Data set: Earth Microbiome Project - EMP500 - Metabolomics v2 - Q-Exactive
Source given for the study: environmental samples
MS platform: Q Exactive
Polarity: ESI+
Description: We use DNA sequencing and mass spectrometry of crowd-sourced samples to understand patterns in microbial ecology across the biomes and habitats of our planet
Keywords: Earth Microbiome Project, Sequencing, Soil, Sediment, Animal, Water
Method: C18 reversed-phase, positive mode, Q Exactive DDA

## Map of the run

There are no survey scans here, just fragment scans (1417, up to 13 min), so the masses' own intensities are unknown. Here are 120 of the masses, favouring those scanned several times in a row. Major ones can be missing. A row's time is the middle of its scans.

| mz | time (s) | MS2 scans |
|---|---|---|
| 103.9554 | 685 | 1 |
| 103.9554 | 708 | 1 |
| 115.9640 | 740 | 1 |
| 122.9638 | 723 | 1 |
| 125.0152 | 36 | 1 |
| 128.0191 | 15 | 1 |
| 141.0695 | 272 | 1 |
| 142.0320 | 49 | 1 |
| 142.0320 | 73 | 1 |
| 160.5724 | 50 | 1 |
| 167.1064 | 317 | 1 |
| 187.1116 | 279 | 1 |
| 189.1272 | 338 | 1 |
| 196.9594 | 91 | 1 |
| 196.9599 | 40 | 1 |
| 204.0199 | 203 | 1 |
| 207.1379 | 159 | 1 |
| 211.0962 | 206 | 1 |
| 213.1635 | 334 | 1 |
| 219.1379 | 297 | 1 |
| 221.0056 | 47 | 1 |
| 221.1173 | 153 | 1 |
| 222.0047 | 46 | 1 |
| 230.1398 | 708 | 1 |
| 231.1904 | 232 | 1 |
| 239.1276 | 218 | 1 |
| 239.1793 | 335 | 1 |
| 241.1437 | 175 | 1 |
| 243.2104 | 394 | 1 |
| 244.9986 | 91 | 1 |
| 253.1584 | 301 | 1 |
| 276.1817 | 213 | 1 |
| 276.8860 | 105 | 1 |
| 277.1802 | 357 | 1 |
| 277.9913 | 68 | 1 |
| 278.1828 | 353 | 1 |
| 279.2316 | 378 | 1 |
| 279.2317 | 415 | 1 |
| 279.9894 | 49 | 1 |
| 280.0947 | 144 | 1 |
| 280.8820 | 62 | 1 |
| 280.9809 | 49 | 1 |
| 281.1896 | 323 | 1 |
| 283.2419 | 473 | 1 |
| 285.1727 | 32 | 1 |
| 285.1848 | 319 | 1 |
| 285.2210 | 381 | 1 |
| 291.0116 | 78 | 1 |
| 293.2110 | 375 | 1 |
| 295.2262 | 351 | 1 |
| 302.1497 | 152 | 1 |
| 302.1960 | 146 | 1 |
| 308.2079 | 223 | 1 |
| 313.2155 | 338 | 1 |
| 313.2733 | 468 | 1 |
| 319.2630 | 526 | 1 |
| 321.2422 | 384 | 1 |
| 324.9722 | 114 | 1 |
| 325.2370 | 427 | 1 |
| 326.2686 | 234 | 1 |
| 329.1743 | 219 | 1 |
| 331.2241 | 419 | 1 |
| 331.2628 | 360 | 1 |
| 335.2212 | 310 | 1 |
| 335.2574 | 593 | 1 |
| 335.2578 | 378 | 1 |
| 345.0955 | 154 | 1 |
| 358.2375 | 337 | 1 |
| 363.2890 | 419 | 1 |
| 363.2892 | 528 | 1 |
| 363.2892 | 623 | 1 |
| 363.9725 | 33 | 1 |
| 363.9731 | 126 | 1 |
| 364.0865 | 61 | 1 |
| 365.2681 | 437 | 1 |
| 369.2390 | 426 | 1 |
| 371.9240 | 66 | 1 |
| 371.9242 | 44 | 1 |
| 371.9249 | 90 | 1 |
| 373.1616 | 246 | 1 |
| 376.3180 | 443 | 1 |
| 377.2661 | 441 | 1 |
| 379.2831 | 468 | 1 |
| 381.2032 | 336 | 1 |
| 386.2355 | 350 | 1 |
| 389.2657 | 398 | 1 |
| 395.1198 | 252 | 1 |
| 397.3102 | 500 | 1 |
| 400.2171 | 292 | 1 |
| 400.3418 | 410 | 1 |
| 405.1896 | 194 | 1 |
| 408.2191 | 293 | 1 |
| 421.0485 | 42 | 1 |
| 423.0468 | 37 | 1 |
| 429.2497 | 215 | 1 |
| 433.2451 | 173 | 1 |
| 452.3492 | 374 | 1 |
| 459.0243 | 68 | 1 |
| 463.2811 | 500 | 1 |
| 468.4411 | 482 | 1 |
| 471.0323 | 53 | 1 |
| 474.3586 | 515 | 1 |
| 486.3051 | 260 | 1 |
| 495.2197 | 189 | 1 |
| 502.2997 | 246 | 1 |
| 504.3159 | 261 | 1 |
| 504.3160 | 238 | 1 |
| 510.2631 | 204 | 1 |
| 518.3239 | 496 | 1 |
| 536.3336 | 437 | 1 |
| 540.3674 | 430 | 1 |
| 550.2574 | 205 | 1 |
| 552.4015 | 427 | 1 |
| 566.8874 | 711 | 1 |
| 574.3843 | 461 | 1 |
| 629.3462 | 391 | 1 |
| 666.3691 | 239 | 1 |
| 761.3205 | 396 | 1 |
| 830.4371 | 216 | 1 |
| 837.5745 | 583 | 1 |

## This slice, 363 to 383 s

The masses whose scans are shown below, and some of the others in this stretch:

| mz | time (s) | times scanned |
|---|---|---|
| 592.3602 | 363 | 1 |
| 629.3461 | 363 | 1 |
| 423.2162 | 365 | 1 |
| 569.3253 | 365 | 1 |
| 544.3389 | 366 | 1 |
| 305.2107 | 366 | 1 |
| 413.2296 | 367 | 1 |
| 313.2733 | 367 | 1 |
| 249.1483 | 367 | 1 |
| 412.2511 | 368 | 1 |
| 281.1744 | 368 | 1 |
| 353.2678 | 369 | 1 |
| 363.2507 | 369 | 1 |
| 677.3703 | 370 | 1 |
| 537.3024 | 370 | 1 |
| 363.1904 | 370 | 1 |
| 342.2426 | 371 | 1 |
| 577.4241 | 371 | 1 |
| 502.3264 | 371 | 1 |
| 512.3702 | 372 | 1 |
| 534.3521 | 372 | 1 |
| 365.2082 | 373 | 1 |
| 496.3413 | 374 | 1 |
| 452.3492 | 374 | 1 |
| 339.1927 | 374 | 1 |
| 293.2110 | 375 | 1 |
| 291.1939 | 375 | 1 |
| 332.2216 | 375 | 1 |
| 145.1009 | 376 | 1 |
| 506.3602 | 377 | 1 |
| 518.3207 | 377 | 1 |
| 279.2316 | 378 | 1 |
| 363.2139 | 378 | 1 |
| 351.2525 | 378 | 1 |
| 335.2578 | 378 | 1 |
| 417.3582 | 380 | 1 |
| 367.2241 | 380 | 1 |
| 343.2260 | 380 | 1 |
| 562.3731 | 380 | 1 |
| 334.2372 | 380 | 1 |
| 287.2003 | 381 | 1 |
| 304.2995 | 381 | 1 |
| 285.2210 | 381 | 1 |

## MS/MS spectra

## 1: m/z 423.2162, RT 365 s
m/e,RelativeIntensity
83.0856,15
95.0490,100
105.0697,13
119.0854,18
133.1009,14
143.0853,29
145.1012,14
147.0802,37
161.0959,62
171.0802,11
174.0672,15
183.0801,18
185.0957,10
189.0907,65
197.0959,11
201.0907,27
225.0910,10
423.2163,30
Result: Composition C26H31O5+; not identified further. Confidence 1.00.
Annotated peaks:
- 83.0856 = C6H11+
- 95.0490 = C6H7O+
- 105.0697 = C8H9+
- 119.0854 = C9H11+
- 133.1009 = C10H13+
- 143.0853 = C11H11+
- 145.1012 = C11H13+
- 147.0802 = C10H11O+
- 161.0959 = C11H13O+
- 171.0802 = C12H11O+
- 174.0672 = C11H10O2+•
- 183.0801 = C13H11O+
- 185.0957 = C13H13O+
- 189.0907 = C12H13O2+
- 197.0959 = C14H13O+
- 201.0907 = C13H13O2+
- 225.0910 = C15H13O2+
- 423.2163 = C26H31O5+ precursor

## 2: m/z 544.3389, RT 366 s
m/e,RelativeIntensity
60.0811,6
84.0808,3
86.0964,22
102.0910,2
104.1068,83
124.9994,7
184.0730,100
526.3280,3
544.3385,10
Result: LPC 20:4, C28H50NO7P, [M+H]+; lysophosphatidylcholine by its class-specific fragments. The chain is known only by its carbons and double bonds.
Annotated peaks:
- 60.0811 = C3H10N+
- 86.0964 = C5H12N+
- 104.1068 = C5H14NO+
- 124.9994 = C2H6O4P+
- 184.0730 = C5H15NO4P+
- 544.3385 = C28H51NO7P+ precursor

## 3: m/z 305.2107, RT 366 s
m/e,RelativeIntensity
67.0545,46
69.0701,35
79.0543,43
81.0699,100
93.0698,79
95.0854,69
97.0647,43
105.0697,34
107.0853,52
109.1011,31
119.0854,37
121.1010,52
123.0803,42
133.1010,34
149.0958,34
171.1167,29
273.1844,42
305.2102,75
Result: Composition C19H29O3+; not identified further. Confidence 1.00.
Annotated peaks:
- 67.0545 = C5H7+
- 69.0701 = C5H9+
- 79.0543 = C6H7+
- 81.0699 = C6H9+
- 93.0698 = C7H9+
- 95.0854 = C7H11+
- 97.0647 = C6H9O+
- 105.0697 = C8H9+
- 107.0853 = C8H11+
- 109.1011 = C8H13+
- 119.0854 = C9H11+
- 121.1010 = C9H13+
- 123.0803 = C8H11O+
- 133.1010 = C10H13+
- 149.0958 = C10H13O+
- 171.1167 = C13H15+
- 273.1844 = C18H25O2+ (loss of CH4O)
- 305.2102 = C19H29O3+ precursor

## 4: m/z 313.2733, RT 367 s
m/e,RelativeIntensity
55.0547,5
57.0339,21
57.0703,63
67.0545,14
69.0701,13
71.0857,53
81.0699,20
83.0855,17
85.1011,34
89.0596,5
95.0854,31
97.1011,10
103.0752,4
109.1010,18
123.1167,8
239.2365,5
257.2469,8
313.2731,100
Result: Composition C19H37O3+; not identified further. Confidence 1.00.
Annotated peaks:
- 55.0547 = C4H7+
- 57.0339 = C3H5O+
- 57.0703 = C4H9+
- 67.0545 = C5H7+
- 69.0701 = C5H9+
- 71.0857 = C5H11+
- 81.0699 = C6H9+
- 83.0855 = C6H11+
- 85.1011 = C6H13+
- 95.0854 = C7H11+
- 97.1011 = C7H13+
- 103.0752 = C5H11O2+
- 109.1010 = C8H13+
- 123.1167 = C9H15+
- 239.2365 = C16H31O+ (loss of C3H6O2)
- 257.2469 = C16H33O2+ (loss of C3H4O)
- 313.2731 = C19H37O3+ precursor

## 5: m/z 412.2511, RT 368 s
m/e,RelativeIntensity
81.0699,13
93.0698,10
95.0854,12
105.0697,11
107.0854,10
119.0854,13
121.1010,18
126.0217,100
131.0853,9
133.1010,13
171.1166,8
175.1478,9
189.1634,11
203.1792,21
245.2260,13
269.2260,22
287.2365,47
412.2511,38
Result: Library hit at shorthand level: FA 20:4 amide of taurine | C22H37NO4S | [M+H]+. Double-bond position and branching are not determined.
Annotated peaks:
- 81.0699 = C6H9+
- 93.0698 = C7H9+
- 95.0854 = C7H11+
- 105.0697 = C8H9+
- 107.0854 = C8H11+
- 119.0854 = C9H11+
- 121.1010 = C9H13+
- 126.0217 = C2H8NO3S+
- 131.0853 = C10H11+
- 133.1010 = C10H13+
- 171.1166 = C13H15+
- 175.1478 = C13H19+
- 189.1634 = C14H21+
- 203.1792 = C15H23+
- 245.2260 = C18H29+
- 269.2260 = C20H29+
- 287.2365 = C20H31O+
- 412.2511 = C22H38NO4S+ precursor

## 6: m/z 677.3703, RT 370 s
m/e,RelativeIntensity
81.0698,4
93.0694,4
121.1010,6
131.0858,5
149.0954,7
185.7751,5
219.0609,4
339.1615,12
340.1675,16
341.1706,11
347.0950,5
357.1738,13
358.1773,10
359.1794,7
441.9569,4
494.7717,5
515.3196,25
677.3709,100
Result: Low-mass fragments fit 149.0954 C10H13O+, 131.0858 C10H11+, 121.1010 C9H13+, 93.0694 C7H9+, 81.0698 C6H9+. No confident formula. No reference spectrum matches.

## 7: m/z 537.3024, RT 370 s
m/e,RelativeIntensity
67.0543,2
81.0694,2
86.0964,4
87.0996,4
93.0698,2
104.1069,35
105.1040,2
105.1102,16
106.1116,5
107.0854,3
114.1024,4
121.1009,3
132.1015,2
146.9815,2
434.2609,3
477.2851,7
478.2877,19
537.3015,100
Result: Low-mass fragments fit 132.1015 C6H14NO2+, 121.1009 C9H13+, 114.1024 C5H12N3+, 107.0854 C8H11+, 104.1069 C5H14NO+, 86.0964 C5H12N+, 67.0543 C5H7+. Commonly read as 104.1069 (choline), though other structures fit. No confident formula. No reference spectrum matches.

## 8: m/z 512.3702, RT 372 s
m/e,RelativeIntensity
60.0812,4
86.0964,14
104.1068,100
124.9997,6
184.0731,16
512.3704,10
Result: Composition C25H55NO7P+; not identified further. Confidence 0.99. Likely class: Glycerophospholipids.
Annotated peaks:
- 60.0812 = C3H10N+
- 86.0964 = C5H12N+
- 104.1068 = C5H14NO+
- 124.9997 = C2H6O4P+
- 184.0731 = C5H15NO4P+
- 512.3704 = C25H55NO7P+ precursor

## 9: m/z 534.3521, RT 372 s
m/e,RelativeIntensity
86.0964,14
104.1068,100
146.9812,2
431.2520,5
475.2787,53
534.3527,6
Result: Likely formula C25H54NO7P ([M+Na]+, ion C25H54NNaO7P+). Confidence 0.99.
Annotated peaks:
- 86.0964 = C5H12N+
- 104.1068 = C5H14NO+
- 431.2520 = C20H41NaO6P+
- 475.2787 = C22H45NaO7P+ (loss of C3H9N)
- 534.3527 = C25H54NNaO7P+ precursor

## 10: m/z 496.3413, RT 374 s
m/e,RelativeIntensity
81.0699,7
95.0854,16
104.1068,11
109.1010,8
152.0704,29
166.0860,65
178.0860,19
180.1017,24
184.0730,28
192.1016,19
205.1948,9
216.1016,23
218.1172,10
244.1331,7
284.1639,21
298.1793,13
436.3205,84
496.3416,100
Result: Level 3: LPC 16:0 | C24H50NO7P | [M+H]+. Branching and the place of the chain on the backbone are not determined.
Annotated peaks:
- 81.0699 = C6H9+
- 95.0854 = C7H11+
- 104.1068 = C5H14NO+
- 109.1010 = C8H13+
- 152.0704 = C8H10NO2+
- 166.0860 = C9H12NO2+
- 178.0860 = C10H12NO2+
- 180.1017 = C10H14NO2+
- 184.0730 = C5H15NO4P+
- 192.1016 = C11H14NO2+
- 205.1948 = C15H25+
- 216.1016 = C13H14NO2+
- 218.1172 = C13H16NO2+
- 244.1331 = C15H18NO2+
- 496.3416 = C24H51NO7P+ precursor

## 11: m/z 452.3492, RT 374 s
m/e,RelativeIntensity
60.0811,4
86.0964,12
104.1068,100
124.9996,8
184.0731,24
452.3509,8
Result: [M+H]+ of C23H50NO5P; a weak lead is 8-decoxyoctyl 2-(trimethylazaniumyl)ethyl phosphate, CCCCCCCCCCOCCCCCCCCOP(=O)([O-])OCC[N+](C)(C)C or something close to it. Confidence 0.50.
Annotated peaks:
- 86.0964 = C5H12N+
- 104.1068 = C5H14NO+
- 124.9996 = C2H6O4P+
- 184.0731 = C5H15NO4P+
- 452.3509 = C23H51NO5P+ precursor

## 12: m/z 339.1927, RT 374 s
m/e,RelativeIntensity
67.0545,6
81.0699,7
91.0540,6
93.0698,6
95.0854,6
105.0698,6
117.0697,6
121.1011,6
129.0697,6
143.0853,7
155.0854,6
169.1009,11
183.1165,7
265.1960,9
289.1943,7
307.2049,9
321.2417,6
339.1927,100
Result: Composition C20H28NaO3+; not identified further. Another ion of the same compound would help confirm this. Confidence 0.98.
Annotated peaks:
- 67.0545 = C5H7+
- 81.0699 = C6H9+
- 91.0540 = C7H7+
- 93.0698 = C7H9+
- 95.0854 = C7H11+
- 105.0698 = C8H9+
- 117.0697 = C9H9+
- 121.1011 = C9H13+
- 129.0697 = C10H9+
- 143.0853 = C11H11+
- 155.0854 = C12H11+
- 169.1009 = C13H13+
- 183.1165 = C14H15+
- 339.1927 = C20H28NaO3+ precursor

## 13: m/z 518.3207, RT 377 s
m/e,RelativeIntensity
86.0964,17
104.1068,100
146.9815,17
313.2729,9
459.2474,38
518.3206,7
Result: C24H50NO7P, seen as [M+Na]+: LPC 16:0.
Annotated peaks:
- 86.0964 = C5H12N+
- 104.1068 = C5H14NO+
- 146.9815 = C2H5NaO4P+
- 313.2729 = C19H37O3+
- 459.2474 = C21H41NaO7P+ (loss of C3H9N)
- 518.3206 = C24H50NNaO7P+ precursor

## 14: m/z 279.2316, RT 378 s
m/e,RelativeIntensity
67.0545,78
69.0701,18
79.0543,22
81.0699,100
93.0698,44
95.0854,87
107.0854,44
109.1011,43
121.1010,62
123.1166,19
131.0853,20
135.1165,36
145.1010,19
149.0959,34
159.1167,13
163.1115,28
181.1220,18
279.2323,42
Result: Composition C18H31O2+; not identified further. Confidence 1.00.
Annotated peaks:
- 67.0545 = C5H7+
- 69.0701 = C5H9+
- 79.0543 = C6H7+
- 81.0699 = C6H9+
- 93.0698 = C7H9+
- 95.0854 = C7H11+
- 107.0854 = C8H11+
- 109.1011 = C8H13+
- 121.1010 = C9H13+
- 123.1166 = C9H15+
- 131.0853 = C10H11+
- 135.1165 = C10H15+
- 145.1010 = C11H13+
- 149.0959 = C10H13O+
- 163.1115 = C11H15O+
- 181.1220 = C11H17O2+ (loss of C7H14)
- 279.2323 = C18H31O2+ precursor

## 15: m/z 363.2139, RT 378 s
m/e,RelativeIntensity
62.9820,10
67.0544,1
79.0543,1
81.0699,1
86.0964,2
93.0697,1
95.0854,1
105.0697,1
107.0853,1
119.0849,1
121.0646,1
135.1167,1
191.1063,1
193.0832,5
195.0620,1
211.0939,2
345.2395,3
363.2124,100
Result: Low-mass fragments fit 135.1167 C10H15+, 121.0646 C8H9O+, 119.0849 C9H11+, 107.0853 C8H11+, 105.0697 C8H9+, 95.0854 C7H11+, 93.0697 C7H9+, 86.0964 C5H12N+, 81.0699 C6H9+, 79.0543 C6H7+, 67.0544 C5H7+. Commonly read as 86.0964 (leucine or isoleucine immonium), though other structures fit. No confident formula. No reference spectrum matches.

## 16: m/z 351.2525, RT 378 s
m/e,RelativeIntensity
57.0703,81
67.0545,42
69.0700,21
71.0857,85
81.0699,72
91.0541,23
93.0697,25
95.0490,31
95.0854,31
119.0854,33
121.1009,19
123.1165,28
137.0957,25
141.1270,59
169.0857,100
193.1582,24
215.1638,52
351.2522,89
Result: Composition C21H35O4+; not identified further. Confidence 1.00.
Annotated peaks:
- 57.0703 = C4H9+
- 67.0545 = C5H7+
- 69.0700 = C5H9+
- 71.0857 = C5H11+
- 81.0699 = C6H9+
- 91.0541 = C7H7+
- 93.0697 = C7H9+
- 95.0490 = C6H7O+
- 95.0854 = C7H11+
- 119.0854 = C9H11+
- 121.1009 = C9H13+
- 123.1165 = C9H15+
- 137.0957 = C9H13O+
- 141.1270 = C9H17O+
- 169.0857 = C9H13O3+
- 193.1582 = C13H21O+
- 215.1638 = C12H23O3+
- 351.2522 = C21H35O4+ precursor

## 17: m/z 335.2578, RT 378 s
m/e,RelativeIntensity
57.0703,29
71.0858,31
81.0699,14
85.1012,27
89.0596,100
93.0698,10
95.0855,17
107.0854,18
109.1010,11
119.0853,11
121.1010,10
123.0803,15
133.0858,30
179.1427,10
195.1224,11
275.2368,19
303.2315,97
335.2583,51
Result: Composition C21H35O3+; not identified further. Confidence 1.00.
Annotated peaks:
- 57.0703 = C4H9+
- 71.0858 = C5H11+
- 81.0699 = C6H9+
- 85.1012 = C6H13+
- 93.0698 = C7H9+
- 95.0855 = C7H11+
- 107.0854 = C8H11+
- 109.1010 = C8H13+
- 119.0853 = C9H11+
- 121.1010 = C9H13+
- 123.0803 = C8H11O+
- 179.1427 = C12H19O+
- 275.2368 = C19H31O+ (loss of C2H4O2)
- 303.2315 = C20H31O2+ (loss of CH4O)
- 335.2583 = C21H35O3+ precursor

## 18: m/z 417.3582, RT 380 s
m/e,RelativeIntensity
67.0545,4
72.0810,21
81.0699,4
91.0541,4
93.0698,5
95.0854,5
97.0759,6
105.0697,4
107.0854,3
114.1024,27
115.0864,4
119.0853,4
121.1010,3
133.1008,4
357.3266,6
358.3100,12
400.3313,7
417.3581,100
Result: Likely formula C25H44N4O ([M+H]+, ion C25H45N4O+). Confidence 0.92.
Annotated peaks:
- 67.0545 = C5H7+
- 72.0810 = C4H10N+
- 81.0699 = C6H9+
- 91.0541 = C7H7+
- 93.0698 = C7H9+
- 95.0854 = C7H11+
- 97.0759 = C5H9N2+
- 105.0697 = C8H9+
- 107.0854 = C8H11+
- 114.1024 = C5H12N3+
- 115.0864 = C5H11N2O+
- 119.0853 = C9H11+
- 121.1010 = C9H13+
- 133.1008 = C10H13+
- 357.3266 = C24H41N2+ (loss of CH4N2O)
- 358.3100 = C24H40NO+ (loss of CH5N3)
- 400.3313 = C25H42N3O+ (loss of NH3)
- 417.3581 = C25H45N4O+ precursor

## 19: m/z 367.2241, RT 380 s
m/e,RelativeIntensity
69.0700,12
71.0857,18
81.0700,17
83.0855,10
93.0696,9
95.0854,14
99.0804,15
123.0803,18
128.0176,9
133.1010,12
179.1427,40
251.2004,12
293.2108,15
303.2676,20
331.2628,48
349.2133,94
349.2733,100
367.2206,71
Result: Losses from the precursor: H2O to 349.2133. Low-mass fragments fit 133.1010 C10H13+, 123.0803 C8H11O+, 99.0804 C6H11O+, 95.0854 C7H11+, 93.0696 C7H9+, 83.0855 C6H11+, 81.0700 C6H9+, 71.0857 C5H11+, 69.0700 C5H9+. No confident formula. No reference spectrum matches.

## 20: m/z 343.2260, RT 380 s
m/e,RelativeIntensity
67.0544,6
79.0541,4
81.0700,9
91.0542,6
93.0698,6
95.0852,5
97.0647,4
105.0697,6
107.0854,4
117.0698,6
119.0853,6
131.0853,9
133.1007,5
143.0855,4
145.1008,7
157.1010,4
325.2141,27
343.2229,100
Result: Low-mass fragments fit 157.1010 C12H13+, 145.1008 C11H13+, 143.0855 C11H11+, 133.1007 C10H13+, 131.0853 C10H11+, 119.0853 C9H11+, 117.0698 C9H9+, 107.0854 C8H11+, 105.0697 C8H9+, 97.0647 C6H9O+, 95.0852 C7H11+, 93.0698 C7H9+, 91.0542 C7H7+, 81.0700 C6H9+, 79.0541 C6H7+, 67.0544 C5H7+. Commonly read as 91.0542 (benzyl or tropylium), though other structures fit. Candidate ion formulas, none certain: C17H32ClN4O+, score 0.09. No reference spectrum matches.

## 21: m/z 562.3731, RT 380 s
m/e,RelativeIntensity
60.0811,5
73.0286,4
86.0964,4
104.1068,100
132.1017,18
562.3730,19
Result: [M+H]+ of C32H51NO7; a weak lead is LDGCC 22:6, CCC=CCC=CCC=CCC=CCC=CCC=CCCC(=O)OCC(O)COC(OCC[N+](C)(C)C)C(=O)[O-] or something close to it. Confidence 0.66.
Annotated peaks:
- 60.0811 = C3H10N+
- 73.0286 = C3H5O2+
- 104.1068 = C5H14NO+
- 132.1017 = C6H14NO2+
- 562.3730 = C32H52NO7+ precursor

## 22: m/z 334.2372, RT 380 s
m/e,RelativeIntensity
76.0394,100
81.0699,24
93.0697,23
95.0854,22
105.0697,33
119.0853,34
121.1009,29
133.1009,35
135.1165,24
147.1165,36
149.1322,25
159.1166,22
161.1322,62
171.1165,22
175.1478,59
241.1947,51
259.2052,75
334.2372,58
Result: A weak lead: FA 18:4 amide of glycine, C20H31NO3, [M+H]+. Confidence 0.51.
Annotated peaks:
- 76.0394 = C2H6NO2+
- 81.0699 = C6H9+
- 93.0697 = C7H9+
- 95.0854 = C7H11+
- 105.0697 = C8H9+
- 119.0853 = C9H11+
- 121.1009 = C9H13+
- 133.1009 = C10H13+
- 135.1165 = C10H15+
- 147.1165 = C11H15+
- 149.1322 = C11H17+
- 159.1166 = C12H15+
- 161.1322 = C12H17+
- 171.1165 = C13H15+
- 175.1478 = C13H19+
- 241.1947 = C18H25+ (loss of C2H7NO3)
- 259.2052 = C18H27O+ (loss of C2H5NO2)
- 334.2372 = C20H32NO3+ precursor

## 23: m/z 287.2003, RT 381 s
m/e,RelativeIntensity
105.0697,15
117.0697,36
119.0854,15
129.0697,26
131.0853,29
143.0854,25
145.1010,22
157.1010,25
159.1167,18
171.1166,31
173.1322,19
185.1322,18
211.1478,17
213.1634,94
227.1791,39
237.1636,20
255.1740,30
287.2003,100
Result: Composition C19H27O2+; not identified further. Confidence 1.00.
Annotated peaks:
- 105.0697 = C8H9+
- 117.0697 = C9H9+
- 119.0854 = C9H11+
- 129.0697 = C10H9+
- 131.0853 = C10H11+
- 143.0854 = C11H11+
- 145.1010 = C11H13+
- 157.1010 = C12H13+
- 159.1167 = C12H15+
- 171.1166 = C13H15+
- 173.1322 = C13H17+
- 185.1322 = C14H17+
- 211.1478 = C16H19+ (loss of C3H8O2)
- 213.1634 = C16H21+ (loss of C3H6O2)
- 227.1791 = C17H23+ (loss of C2H4O2)
- 237.1636 = C18H21+
- 255.1740 = C18H23O+ (loss of CH4O)
- 287.2003 = C19H27O2+ precursor

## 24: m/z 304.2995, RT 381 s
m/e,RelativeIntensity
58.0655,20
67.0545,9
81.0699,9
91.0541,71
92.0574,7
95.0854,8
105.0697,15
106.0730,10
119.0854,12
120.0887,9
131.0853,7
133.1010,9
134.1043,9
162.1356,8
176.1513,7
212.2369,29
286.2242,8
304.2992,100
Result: Composition C21H38N+; not identified further. Confidence 0.99.
Annotated peaks:
- 58.0655 = C3H8N+
- 67.0545 = C5H7+
- 81.0699 = C6H9+
- 91.0541 = C7H7+
- 95.0854 = C7H11+
- 105.0697 = C8H9+
- 119.0854 = C9H11+
- 131.0853 = C10H11+
- 133.1010 = C10H13+
- 212.2369 = C14H30N+ (loss of C7H8)
- 304.2992 = C21H38N+ precursor

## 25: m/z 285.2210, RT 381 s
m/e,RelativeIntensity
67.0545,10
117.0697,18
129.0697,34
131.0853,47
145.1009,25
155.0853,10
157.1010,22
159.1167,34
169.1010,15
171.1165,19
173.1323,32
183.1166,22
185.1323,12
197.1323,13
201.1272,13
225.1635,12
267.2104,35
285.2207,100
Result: Composition C20H29O+; not identified further. Confidence 1.00.
Annotated peaks:
- 67.0545 = C5H7+
- 117.0697 = C9H9+
- 129.0697 = C10H9+
- 131.0853 = C10H11+
- 145.1009 = C11H13+
- 155.0853 = C12H11+
- 157.1010 = C12H13+
- 159.1167 = C12H15+
- 169.1010 = C13H13+
- 171.1165 = C13H15+
- 173.1323 = C13H17+
- 183.1166 = C14H15+
- 185.1323 = C14H17+
- 197.1323 = C15H17+ (loss of C5H12O)
- 201.1272 = C14H17O+ (loss of C6H12)
- 225.1635 = C17H21+ (loss of C3H8O)
- 267.2104 = C20H27+ (loss of H2O)
- 285.2207 = C20H29O+ precursor

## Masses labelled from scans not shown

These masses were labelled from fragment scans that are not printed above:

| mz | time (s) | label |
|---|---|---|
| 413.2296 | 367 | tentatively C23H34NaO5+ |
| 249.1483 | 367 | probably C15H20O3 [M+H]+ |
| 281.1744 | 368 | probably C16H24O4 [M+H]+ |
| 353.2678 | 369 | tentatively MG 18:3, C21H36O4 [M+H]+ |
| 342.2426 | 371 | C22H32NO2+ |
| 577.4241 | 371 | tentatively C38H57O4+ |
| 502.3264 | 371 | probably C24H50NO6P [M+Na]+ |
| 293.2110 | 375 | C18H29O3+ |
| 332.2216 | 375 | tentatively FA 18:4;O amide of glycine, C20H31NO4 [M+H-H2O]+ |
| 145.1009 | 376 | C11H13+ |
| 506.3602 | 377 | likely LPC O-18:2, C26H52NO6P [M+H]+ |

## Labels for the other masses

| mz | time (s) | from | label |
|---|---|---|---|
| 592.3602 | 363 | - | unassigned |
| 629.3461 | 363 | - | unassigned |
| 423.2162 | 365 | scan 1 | C26H31O5+ |
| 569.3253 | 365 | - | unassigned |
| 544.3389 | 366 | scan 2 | LPC 20:4, C28H50NO7P [M+H]+ |
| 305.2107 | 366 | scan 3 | C19H29O3+ |
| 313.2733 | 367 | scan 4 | C19H37O3+ |
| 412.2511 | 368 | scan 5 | putatively FA 20:4 amide of taurine, C22H37NO4S [M+H]+ |
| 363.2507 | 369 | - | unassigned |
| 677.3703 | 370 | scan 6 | unassigned |
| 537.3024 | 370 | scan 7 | unassigned |
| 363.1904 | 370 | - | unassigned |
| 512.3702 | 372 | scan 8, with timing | probably [M+H]+ of the molecule that gives 534.3521 (C25H54NO7P) |
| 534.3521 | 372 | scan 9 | probably C25H54NO7P [M+Na]+ |
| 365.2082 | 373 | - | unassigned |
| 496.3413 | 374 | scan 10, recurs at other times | LPC 16:0, C24H50NO7P [M+H]+ (perhaps background, or a peak's tail) |
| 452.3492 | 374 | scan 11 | tentatively 8-decoxyoctyl 2-(trimethylazaniumyl)ethyl phosphate or an isomer, C23H50NO5P [M+H]+, usually a lab contaminant |
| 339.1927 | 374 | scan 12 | probably C20H28NaO3+ |
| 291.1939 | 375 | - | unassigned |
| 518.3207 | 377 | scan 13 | putatively LPC 16:0, C24H50NO7P [M+Na]+ |
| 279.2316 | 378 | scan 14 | C18H31O2+ |
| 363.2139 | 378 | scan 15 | unassigned |
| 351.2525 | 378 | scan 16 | C21H35O4+ |
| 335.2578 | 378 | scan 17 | C21H35O3+ |
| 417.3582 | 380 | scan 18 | probably C25H44N4O [M+H]+ |
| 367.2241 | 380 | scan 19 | unassigned |
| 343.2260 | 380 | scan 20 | unassigned |
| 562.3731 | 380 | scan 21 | tentatively LDGCC 22:6 or an isomer, C32H51NO7 [M+H]+ |
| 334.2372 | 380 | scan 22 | tentatively FA 18:4 amide of glycine, C20H31NO3 [M+H]+ |
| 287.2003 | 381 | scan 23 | C19H27O2+ |
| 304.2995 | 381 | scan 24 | C21H38N+ |
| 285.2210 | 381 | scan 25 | C20H29O+ |

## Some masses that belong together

- At 372 s, 2 masses probably come from one molecule, C25H54NO7P: 534.3521 [M+Na]+ and 512.3702 [M+H]+.